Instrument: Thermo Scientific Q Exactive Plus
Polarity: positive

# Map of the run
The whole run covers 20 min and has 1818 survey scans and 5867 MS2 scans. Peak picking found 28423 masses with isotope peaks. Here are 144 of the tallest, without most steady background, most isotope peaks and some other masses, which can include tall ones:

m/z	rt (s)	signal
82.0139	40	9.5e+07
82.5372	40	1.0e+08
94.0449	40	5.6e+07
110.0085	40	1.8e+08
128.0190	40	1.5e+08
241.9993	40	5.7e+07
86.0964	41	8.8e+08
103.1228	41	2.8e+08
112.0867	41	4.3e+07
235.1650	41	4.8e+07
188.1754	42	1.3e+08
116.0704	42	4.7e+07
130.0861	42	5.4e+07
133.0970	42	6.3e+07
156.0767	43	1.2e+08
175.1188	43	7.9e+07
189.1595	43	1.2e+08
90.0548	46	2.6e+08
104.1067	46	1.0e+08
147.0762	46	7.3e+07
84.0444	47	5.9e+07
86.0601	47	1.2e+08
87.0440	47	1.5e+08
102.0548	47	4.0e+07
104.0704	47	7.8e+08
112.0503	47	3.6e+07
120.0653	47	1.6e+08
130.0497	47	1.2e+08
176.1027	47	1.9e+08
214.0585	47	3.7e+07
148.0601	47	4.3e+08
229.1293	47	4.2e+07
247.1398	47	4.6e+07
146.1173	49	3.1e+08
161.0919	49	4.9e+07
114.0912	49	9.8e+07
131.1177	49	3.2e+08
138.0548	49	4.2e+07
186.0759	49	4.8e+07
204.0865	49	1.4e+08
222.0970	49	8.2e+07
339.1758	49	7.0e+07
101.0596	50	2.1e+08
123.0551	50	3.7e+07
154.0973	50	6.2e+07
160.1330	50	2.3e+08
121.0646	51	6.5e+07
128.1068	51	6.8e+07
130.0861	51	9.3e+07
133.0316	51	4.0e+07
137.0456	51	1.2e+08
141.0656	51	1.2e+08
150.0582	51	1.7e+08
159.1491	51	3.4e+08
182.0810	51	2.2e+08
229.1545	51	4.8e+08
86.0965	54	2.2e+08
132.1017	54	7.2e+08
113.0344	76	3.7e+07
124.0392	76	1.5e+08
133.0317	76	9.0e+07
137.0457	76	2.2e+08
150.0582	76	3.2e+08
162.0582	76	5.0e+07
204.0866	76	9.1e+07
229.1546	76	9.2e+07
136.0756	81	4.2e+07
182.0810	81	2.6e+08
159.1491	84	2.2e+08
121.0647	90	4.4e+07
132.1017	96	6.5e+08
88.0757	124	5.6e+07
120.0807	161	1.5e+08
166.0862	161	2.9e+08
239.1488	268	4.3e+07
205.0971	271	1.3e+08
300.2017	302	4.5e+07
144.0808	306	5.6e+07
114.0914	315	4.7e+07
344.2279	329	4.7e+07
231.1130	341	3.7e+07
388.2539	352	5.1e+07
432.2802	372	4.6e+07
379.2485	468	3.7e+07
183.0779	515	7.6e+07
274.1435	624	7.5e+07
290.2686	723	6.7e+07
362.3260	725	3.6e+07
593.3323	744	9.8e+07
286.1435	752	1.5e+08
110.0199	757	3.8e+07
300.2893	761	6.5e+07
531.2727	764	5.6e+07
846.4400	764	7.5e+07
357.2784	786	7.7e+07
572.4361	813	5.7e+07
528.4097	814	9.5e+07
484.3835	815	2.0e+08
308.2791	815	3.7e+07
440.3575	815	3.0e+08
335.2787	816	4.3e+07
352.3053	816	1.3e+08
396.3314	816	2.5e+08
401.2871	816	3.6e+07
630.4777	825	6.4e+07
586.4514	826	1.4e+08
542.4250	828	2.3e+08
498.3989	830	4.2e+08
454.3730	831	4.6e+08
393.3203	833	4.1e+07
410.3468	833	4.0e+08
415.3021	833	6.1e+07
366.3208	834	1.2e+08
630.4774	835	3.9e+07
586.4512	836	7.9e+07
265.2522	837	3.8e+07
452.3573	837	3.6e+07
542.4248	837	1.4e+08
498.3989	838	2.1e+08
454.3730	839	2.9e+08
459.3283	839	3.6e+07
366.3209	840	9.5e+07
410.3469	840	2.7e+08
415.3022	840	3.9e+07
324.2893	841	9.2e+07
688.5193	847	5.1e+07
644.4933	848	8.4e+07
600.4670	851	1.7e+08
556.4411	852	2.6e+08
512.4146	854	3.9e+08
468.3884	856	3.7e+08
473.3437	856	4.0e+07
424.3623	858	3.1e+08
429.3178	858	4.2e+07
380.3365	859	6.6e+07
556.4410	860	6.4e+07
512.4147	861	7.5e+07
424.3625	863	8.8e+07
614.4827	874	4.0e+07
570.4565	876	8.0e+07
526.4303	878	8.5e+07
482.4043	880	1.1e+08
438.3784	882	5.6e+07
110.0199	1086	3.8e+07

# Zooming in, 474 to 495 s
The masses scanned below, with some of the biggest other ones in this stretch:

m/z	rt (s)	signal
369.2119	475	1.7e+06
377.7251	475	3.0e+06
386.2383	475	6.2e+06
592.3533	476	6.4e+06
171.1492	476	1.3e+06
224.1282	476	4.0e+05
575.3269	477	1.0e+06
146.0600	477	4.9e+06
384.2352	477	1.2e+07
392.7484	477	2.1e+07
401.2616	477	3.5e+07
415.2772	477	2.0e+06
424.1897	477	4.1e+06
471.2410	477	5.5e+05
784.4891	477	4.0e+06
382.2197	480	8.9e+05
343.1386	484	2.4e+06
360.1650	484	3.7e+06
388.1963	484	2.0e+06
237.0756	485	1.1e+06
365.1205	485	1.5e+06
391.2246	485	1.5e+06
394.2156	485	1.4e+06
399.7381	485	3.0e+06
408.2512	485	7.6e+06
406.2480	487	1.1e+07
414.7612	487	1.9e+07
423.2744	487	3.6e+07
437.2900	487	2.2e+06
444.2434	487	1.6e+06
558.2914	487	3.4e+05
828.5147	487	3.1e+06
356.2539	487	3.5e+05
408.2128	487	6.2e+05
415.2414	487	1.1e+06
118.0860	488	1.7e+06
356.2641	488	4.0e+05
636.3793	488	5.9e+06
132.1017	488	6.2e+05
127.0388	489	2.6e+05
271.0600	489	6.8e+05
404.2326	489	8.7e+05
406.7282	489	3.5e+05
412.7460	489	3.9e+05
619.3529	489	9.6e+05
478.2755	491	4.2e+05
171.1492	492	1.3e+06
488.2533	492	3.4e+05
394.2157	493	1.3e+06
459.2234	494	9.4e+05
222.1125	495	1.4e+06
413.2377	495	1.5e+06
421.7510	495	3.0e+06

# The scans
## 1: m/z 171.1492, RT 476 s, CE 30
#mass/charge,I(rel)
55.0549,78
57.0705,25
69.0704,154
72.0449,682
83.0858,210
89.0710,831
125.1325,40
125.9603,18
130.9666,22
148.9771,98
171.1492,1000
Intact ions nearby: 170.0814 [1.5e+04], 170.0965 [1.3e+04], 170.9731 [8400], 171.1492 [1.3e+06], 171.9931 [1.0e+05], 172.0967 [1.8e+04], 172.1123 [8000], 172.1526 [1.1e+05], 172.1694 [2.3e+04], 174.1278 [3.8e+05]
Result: C9H19N2O+; most likely C9H18N2O as [M+H]+. No structure assigned.
Assigned peaks: 171.1492 C9H19N2O+ precursor; 89.0710 C3H9N2O+ (loss of C6H10); 83.0858 C6H11+ (loss of C3H8N2O); 72.0449 C3H6NO+ (loss of C6H13N); 69.0704 C5H9+; 55.0549 C4H7+
Possible structures for C9H18N2O [M+H]+ (probability): 3-Cyclohexyl-1,1-dimethylurea, CN(C)C(=O)NC1CCCCC1: 28%; other: 72%

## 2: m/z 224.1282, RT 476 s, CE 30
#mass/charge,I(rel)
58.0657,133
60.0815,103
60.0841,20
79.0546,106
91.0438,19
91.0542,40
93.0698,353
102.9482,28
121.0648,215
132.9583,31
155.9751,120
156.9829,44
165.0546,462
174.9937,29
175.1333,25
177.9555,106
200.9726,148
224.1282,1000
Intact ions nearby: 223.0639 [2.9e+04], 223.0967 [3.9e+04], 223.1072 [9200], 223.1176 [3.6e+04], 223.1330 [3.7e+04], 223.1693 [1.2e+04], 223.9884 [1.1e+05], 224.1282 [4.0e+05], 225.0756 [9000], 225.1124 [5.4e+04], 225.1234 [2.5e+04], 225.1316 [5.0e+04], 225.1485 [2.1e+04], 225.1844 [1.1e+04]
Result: Composition C12H18NO3+; not identified further.
Assigned peaks: 224.1282 C12H18NO3+ precursor; 165.0546 C9H9O3+ (loss of C3H9N); 121.0648 C8H9O+; 93.0698 C7H9+; 91.0542 C7H7+; 79.0546 C6H7+; 60.0815 C3H10N+; 58.0657 C3H8N+

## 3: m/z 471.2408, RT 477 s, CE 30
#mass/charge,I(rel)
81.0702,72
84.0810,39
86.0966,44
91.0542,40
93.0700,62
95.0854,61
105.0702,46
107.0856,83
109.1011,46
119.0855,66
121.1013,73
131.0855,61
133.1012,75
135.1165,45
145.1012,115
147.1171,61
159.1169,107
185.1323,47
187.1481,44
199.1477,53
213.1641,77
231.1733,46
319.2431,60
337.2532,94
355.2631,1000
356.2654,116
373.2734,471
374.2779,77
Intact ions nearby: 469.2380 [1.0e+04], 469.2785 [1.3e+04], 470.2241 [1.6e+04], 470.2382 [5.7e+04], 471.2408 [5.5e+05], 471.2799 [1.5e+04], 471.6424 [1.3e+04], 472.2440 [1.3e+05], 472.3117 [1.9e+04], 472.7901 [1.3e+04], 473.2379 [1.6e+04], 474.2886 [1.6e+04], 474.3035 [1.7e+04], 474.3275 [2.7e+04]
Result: Ion formula probably C24H39O7S+.

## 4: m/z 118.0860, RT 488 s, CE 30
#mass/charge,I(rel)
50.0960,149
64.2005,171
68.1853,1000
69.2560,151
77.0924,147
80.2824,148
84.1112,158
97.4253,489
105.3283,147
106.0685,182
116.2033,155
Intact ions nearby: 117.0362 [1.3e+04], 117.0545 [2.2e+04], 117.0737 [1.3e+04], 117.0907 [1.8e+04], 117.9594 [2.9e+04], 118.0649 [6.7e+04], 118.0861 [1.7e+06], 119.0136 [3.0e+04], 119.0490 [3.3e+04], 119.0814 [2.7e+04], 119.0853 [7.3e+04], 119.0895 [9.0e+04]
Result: Composition C5H12NO2+; not identified further. Much of the strong signal is not assigned to this ion.

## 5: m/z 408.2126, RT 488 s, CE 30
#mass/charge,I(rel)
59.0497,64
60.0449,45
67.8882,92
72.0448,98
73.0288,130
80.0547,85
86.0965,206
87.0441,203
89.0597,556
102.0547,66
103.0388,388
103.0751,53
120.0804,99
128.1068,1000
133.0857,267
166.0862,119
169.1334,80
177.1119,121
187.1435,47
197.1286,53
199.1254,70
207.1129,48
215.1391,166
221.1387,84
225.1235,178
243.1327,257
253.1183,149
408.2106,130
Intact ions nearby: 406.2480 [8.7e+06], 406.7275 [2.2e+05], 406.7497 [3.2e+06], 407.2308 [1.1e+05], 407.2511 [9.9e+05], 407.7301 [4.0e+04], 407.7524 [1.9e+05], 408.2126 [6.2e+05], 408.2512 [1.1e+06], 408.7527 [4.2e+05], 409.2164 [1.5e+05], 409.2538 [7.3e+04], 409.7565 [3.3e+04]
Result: Formula candidates: C20H30N3O6+, score 0.81. If right, neutral C20H29N3O6, [M+H]+. Assuming C20H30N3O6+: fragment formulas: 253.1183 C12H17N2O4+, 243.1327 C11H19N2O4+, 225.1235 C11H17N2O3+, 221.1387 C10H21O5+, 215.1391 C10H19N2O3+, 207.1129 C11H15N2O2+, 197.1286 C10H17N2O2+, 187.1435 C9H19N2O2+, 177.1119 C8H17O4+, 169.1334 C9H17N2O+, 166.0862 C9H12NO2+, 133.0857 C6H13O3+, 128.1068 C7H14NO+, 120.0804 C8H10N+, 103.0751 C5H11O2+, 103.0388 C4H7O3+, 102.0547 C4H8NO2+, 89.0597 C4H9O2+, 87.0441 C4H7O2+, 86.0965 C5H12N+, 73.0288 C3H5O2+, 72.0448 C3H6NO+, 60.0449 C2H6NO+, 59.0497 C3H7O+. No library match. The spectrum may be mixed.

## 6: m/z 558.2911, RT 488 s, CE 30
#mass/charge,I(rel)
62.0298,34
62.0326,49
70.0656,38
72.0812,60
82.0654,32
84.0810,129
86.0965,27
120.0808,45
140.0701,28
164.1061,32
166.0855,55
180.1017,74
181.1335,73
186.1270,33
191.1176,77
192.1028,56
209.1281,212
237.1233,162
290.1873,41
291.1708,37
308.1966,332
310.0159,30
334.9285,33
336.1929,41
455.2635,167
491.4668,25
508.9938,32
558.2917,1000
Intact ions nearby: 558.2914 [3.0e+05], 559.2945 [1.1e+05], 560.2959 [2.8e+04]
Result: By mass alone: 120.0808 C8H10N+, 86.0965 C5H12N+, 84.0810 C5H10N+, 82.0654 C5H8N+, 72.0812 C4H10N+, 70.0656 C4H8N+. Formula: undetermined. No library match.

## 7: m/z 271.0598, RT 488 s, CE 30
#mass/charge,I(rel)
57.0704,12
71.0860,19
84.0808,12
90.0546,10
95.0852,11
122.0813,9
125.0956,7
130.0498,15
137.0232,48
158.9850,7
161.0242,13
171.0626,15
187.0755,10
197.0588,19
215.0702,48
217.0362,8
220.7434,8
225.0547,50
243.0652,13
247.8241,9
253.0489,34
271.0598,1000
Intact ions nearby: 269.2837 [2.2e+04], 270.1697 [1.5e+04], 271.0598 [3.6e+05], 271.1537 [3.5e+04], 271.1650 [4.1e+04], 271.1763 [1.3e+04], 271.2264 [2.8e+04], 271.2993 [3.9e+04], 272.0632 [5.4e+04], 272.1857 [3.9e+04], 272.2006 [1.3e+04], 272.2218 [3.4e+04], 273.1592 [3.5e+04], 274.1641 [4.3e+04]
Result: Neutral losses: H2O to 253.0489, CO to 243.0652, CH2O2 to 225.0547, C2H2O3 to 197.0588. By mass alone: 130.0498 C5H8NO3+, 122.0813 C4H12NO3+, 90.0546 C3H8NO2+, 84.0808 C5H10N+, 71.0860 C5H11+, 57.0704 C4H9+. Formula: undetermined. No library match.

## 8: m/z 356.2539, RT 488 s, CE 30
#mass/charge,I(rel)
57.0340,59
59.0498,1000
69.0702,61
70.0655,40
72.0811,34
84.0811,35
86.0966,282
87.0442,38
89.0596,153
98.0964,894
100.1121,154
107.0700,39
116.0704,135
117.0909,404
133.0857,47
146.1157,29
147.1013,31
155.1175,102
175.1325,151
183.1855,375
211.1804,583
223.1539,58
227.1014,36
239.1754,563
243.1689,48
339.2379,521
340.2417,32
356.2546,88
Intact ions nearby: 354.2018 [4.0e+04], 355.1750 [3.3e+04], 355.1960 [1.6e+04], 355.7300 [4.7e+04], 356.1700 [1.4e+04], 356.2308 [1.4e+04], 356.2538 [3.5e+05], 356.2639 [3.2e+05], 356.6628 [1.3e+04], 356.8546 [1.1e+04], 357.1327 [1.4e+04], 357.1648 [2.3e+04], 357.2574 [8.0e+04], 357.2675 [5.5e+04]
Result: Ion formula probably C18H34N3O4+. The spectrum may be mixed.
Assigned peaks: 356.2546 C18H34N3O4+ precursor; 239.1754 C13H23N2O2+; 211.1804 C12H23N2O+; 183.1855 C11H23N2+; 175.1325 C9H19O3+; 155.1175 C8H15N2O+; 117.0909 C6H13O2+; 116.0704 C5H10NO2+; 100.1121 C6H14N+; 98.0964 C6H12N+; 86.0966 C5H12N+; 69.0702 C5H9+; 59.0498 C3H7O+; 57.0340 C3H5O+

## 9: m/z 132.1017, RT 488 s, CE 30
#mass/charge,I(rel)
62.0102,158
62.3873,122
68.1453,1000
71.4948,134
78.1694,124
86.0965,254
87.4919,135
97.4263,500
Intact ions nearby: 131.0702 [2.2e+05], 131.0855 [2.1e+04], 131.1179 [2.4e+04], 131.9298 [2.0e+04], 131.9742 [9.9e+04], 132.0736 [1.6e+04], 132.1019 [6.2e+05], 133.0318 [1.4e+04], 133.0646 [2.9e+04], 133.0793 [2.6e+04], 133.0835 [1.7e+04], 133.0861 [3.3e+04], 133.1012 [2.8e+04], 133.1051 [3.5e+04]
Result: Composition C6H14NO2+; not identified further. This scan alone may not settle the call. Much of the strong signal is not assigned to this ion.

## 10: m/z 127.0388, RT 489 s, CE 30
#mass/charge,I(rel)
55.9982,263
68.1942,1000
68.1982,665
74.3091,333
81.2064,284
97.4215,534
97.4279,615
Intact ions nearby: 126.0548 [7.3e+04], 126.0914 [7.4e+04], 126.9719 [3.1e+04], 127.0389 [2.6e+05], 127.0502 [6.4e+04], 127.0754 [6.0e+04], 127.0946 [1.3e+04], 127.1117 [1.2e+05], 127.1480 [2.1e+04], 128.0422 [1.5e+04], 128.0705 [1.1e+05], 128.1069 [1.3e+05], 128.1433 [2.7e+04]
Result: Ion formula probably C6H7O3+. This ion alone may not settle the call. Much of the strong signal is not assigned to this ion. The spectrum may be mixed.

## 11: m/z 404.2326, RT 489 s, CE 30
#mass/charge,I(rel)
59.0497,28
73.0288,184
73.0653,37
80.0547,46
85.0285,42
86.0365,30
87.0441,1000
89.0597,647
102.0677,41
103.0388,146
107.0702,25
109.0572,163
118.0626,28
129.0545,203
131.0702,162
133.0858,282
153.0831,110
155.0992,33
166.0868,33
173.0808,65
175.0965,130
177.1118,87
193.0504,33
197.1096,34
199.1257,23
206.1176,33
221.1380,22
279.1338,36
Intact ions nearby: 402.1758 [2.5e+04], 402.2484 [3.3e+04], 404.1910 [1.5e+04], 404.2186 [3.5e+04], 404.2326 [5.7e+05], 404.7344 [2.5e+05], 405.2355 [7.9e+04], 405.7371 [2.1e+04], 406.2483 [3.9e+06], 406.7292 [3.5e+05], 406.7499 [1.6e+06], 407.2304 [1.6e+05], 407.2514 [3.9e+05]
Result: By mass alone: 133.0858 C6H13O3+, 131.0702 C6H11O3+, 129.0545 C6H9O3+, 103.0388 C4H7O3+, 89.0597 C4H9O2+, 87.0441 C4H7O2+, 73.0288 C3H5O2+. Formula candidates: C16H40NO6P2+, score 0.29. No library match.

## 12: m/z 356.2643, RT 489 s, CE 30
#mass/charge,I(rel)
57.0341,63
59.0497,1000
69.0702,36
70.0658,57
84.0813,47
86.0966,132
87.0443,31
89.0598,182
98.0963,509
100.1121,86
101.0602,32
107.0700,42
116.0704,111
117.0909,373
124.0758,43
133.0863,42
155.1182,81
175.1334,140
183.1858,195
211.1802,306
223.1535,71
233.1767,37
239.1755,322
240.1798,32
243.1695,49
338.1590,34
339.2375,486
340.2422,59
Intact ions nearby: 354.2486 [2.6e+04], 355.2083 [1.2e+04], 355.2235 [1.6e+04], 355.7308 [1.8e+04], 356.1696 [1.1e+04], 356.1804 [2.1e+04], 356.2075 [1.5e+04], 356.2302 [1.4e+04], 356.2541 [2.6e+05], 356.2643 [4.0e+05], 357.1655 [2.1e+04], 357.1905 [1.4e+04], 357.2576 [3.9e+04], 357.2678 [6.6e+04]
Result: Composition C16H38NO7+; not identified further. This scan alone may not settle the call.
Assigned peaks: 339.2375 C16H35O7+ (loss of NH3); 223.1535 C10H23O5+; 175.1334 C9H19O3+; 133.0863 C6H13O3+; 117.0909 C6H13O2+; 107.0700 C4H11O3+; 89.0598 C4H9O2+; 59.0497 C3H7O+; 57.0341 C3H5O+

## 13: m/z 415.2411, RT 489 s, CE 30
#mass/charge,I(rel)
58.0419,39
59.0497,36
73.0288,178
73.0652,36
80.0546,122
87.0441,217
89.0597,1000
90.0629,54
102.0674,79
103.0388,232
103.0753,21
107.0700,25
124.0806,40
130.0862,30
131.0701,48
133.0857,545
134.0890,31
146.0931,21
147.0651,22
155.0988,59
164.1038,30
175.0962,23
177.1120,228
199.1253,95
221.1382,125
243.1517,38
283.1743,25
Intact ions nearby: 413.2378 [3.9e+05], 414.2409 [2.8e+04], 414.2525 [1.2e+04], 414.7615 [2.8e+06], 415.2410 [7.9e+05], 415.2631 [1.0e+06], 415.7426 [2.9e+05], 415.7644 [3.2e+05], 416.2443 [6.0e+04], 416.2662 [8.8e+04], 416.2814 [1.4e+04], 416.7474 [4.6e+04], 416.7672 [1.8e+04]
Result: By mass alone: 133.0857 C6H13O3+, 103.0388 C4H7O3+, 89.0597 C4H9O2+, 87.0441 C4H7O2+, 73.0288 C3H5O2+. Formula: undetermined. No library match. The spectrum may be mixed.

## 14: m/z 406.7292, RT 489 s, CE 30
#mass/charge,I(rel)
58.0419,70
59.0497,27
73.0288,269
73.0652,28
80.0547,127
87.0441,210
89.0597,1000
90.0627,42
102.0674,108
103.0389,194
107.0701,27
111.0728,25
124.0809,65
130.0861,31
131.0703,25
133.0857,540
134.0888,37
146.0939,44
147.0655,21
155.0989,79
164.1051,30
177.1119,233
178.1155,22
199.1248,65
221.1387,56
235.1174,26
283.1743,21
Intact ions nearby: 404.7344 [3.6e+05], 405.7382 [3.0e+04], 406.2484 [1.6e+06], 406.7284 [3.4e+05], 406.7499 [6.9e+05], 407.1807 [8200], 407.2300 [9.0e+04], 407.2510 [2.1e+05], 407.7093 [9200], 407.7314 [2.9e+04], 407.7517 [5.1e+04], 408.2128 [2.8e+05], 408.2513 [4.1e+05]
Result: By mass alone: 133.0857 C6H13O3+, 103.0389 C4H7O3+, 89.0597 C4H9O2+, 87.0441 C4H7O2+, 73.0288 C3H5O2+. Formula: undetermined. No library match. The spectrum may be mixed.

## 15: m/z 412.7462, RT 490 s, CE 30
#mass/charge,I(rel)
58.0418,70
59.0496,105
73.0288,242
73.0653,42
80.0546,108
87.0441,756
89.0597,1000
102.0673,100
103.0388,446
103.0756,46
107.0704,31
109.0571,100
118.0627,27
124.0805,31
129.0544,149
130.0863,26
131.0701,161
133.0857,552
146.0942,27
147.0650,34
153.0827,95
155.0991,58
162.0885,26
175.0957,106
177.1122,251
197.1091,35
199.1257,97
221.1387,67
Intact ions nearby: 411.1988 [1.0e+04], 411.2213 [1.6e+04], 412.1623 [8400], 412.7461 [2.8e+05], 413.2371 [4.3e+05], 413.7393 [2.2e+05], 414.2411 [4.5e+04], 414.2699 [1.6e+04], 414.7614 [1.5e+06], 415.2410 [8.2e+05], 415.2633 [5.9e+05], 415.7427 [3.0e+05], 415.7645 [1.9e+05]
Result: By mass alone: 133.0857 C6H13O3+, 131.0701 C6H11O3+, 129.0544 C6H9O3+, 103.0388 C4H7O3+, 89.0597 C4H9O2+, 87.0441 C4H7O2+, 73.0288 C3H5O2+, 59.0496 C3H7O+. Formula: undetermined. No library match. The spectrum may be mixed.

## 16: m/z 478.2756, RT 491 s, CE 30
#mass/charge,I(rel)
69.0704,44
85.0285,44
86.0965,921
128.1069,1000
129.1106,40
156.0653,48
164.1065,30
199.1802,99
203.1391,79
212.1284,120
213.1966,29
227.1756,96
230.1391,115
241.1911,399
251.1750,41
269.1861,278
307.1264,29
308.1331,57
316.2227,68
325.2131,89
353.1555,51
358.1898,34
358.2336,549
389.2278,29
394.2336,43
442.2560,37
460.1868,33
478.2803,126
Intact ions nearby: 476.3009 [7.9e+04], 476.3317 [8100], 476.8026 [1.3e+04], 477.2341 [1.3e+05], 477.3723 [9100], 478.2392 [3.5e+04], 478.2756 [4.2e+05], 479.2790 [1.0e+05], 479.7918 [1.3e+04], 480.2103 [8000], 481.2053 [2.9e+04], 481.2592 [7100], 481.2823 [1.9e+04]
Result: C21H40N3O9+; most likely C21H39N3O9 as [M+H]+. No structure assigned.
Assigned peaks: 478.2803 C21H40N3O9+ precursor; 394.2336 C20H32N3O5+; 358.2336 C17H32N3O5+; 353.1555 C13H25N2O9+; 325.2131 C17H29N2O4+; 316.2227 C15H30N3O4+; 308.1331 C12H22NO8+; 269.1861 C14H25N2O3+; 251.1750 C14H23N2O2+; 241.1911 C13H25N2O2+; 230.1391 C11H20NO4+; 227.1756 C12H23N2O2+; 212.1284 C11H18NO3+; 203.1391 C9H19N2O3+; 199.1802 C11H23N2O+; 156.0653 C7H10NO3+; 128.1069 C7H14NO+; 86.0965 C5H12N+; 85.0285 C4H5O2+; 69.0704 C5H9+

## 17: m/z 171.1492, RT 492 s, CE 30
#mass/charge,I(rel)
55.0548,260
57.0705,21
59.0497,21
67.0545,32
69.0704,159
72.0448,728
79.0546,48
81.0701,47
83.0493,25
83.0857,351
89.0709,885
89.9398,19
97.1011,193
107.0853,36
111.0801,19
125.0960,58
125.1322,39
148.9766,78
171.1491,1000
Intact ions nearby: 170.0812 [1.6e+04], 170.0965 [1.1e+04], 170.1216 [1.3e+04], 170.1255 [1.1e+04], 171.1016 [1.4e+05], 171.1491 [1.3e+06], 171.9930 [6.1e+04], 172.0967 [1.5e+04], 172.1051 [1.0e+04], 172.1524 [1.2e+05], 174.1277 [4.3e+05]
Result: C9H19N2O+; most likely C9H18N2O as [M+H]+. No structure assigned.
Assigned peaks: 171.1491 C9H19N2O+ precursor; 125.0960 C8H13O+ (loss of CH6N2); 107.0853 C8H11+; 97.1011 C7H13+ (loss of C2H6N2O); 89.0709 C3H9N2O+ (loss of C6H10); 83.0857 C6H11+ (loss of C3H8N2O); 81.0701 C6H9+ (loss of C3H10N2O); 79.0546 C6H7+; 72.0448 C3H6NO+ (loss of C6H13N); 69.0704 C5H9+; 55.0548 C4H7+
Possible structures for C9H18N2O [M+H]+ (probability): 3-Cyclohexyl-1,1-dimethylurea, CN(C)C(=O)NC1CCCCC1: 24%; other: 76%

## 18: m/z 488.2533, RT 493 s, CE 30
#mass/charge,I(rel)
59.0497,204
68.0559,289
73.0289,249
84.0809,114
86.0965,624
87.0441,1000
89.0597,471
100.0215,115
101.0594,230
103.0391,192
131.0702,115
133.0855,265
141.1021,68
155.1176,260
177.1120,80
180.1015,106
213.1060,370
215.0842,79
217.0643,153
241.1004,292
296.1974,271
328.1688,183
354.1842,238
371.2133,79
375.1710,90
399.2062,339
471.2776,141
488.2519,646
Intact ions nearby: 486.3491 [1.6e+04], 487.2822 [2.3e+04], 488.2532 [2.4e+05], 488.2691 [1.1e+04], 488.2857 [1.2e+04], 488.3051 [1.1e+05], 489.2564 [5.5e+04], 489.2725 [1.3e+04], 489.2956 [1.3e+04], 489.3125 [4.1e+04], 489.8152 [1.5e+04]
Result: By mass alone: 141.1021 C7H13N2O+, 131.0702 C6H11O3+, 103.0391 C4H7O3+, 89.0597 C4H9O2+, 87.0441 C4H7O2+, 86.0965 C5H12N+, 84.0809 C5H10N+, 73.0289 C3H5O2+, 59.0497 C3H7O+. Formula candidates: C21H38N5O6S+, score 0.25. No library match.

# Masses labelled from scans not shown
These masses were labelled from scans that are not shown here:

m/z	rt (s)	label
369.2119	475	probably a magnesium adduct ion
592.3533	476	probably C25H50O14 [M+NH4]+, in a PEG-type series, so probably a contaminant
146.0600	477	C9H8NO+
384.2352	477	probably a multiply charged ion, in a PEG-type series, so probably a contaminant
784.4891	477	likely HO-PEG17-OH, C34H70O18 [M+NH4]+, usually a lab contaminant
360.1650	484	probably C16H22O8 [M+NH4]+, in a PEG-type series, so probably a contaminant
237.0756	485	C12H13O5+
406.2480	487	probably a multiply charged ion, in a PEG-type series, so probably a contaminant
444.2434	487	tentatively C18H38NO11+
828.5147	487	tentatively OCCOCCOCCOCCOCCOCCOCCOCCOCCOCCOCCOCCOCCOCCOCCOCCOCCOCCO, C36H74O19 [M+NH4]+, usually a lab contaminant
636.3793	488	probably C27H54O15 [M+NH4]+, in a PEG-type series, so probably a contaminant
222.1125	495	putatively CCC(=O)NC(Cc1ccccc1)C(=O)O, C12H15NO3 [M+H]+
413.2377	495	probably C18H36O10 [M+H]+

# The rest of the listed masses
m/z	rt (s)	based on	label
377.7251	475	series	probably an ethoxylated polymer, in a series 44.026 Da apart in neutral mass
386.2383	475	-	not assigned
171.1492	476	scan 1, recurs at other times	probably C9H18N2O [M+H]+ (perhaps background, or a peak's tail)
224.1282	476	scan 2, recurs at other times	C12H18NO3+ (perhaps background, or a peak's tail)
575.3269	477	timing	probably [M+H]+ of the molecule that gives 592.3533 (C25H50O14), in a PEG-type series, so probably a contaminant
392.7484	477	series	probably an ethoxylated polymer, in a series 44.026 Da apart in neutral mass
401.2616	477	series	probably an ethoxylated polymer, in a series 44.026 Da apart in neutral mass
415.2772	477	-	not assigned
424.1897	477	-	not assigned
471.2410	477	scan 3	tentatively C24H39O7S+
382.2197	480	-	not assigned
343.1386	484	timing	probably [M+H]+ of the molecule that gives 360.1650 (C16H22O8), in a PEG-type series, so probably a contaminant
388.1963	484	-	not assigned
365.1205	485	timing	probably [M+Na]+ of the molecule that gives 360.1650 (C16H22O8), in a PEG-type series, so probably a contaminant
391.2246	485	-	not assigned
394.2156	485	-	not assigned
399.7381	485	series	probably an ethoxylated polymer, in a series 44.026 Da apart in neutral mass
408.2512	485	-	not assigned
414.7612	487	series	probably an ethoxylated polymer, in a series 44.026 Da apart in neutral mass
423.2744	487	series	probably an ethoxylated polymer, in a series 44.026 Da apart in neutral mass
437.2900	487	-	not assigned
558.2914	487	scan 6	not assigned
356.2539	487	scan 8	tentatively C18H34N3O4+ (the spectrum may be mixed)
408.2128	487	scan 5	not assigned
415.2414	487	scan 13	not assigned
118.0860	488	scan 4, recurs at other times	probably C5H12NO2+ (the spectrum may be mixed) (perhaps background, or a peak's tail)
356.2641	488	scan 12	probably C16H38NO7+
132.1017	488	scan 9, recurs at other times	probably C6H14NO2+ (the spectrum may be mixed) (perhaps background, or a peak's tail)
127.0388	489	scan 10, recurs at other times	tentatively C6H7O3+ (the spectrum may be mixed) (perhaps background, or a peak's tail)
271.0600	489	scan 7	not assigned
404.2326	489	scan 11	not assigned
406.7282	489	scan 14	not assigned
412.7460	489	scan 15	not assigned
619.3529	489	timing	probably [M+H]+ of the molecule that gives 636.3793 (C27H54O15), in a PEG-type series, so probably a contaminant
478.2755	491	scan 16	probably C21H39N3O9 [M+H]+
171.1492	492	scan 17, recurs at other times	probably C9H18N2O [M+H]+ (perhaps background, or a peak's tail)
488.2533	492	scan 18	not assigned
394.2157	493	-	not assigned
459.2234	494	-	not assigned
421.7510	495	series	probably an ethoxylated polymer, in a series 44.026 Da apart in neutral mass

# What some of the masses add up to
- At 476 s, 2 masses probably come from one molecule, C25H50O14, in a PEG-type series, so probably a contaminant: 592.3533 [M+NH4]+ and 575.3269 [M+H]+.
- At 484 s, 3 masses probably come from one molecule, C16H22O8, in a PEG-type series, so probably a contaminant: 360.1650 [M+NH4]+, 343.1386 [M+H]+ and 365.1205 [M+Na]+.
- At 488 s, 2 masses probably come from one molecule, C27H54O15, in a PEG-type series, so probably a contaminant: 636.3793 [M+NH4]+ and 619.3529 [M+H]+.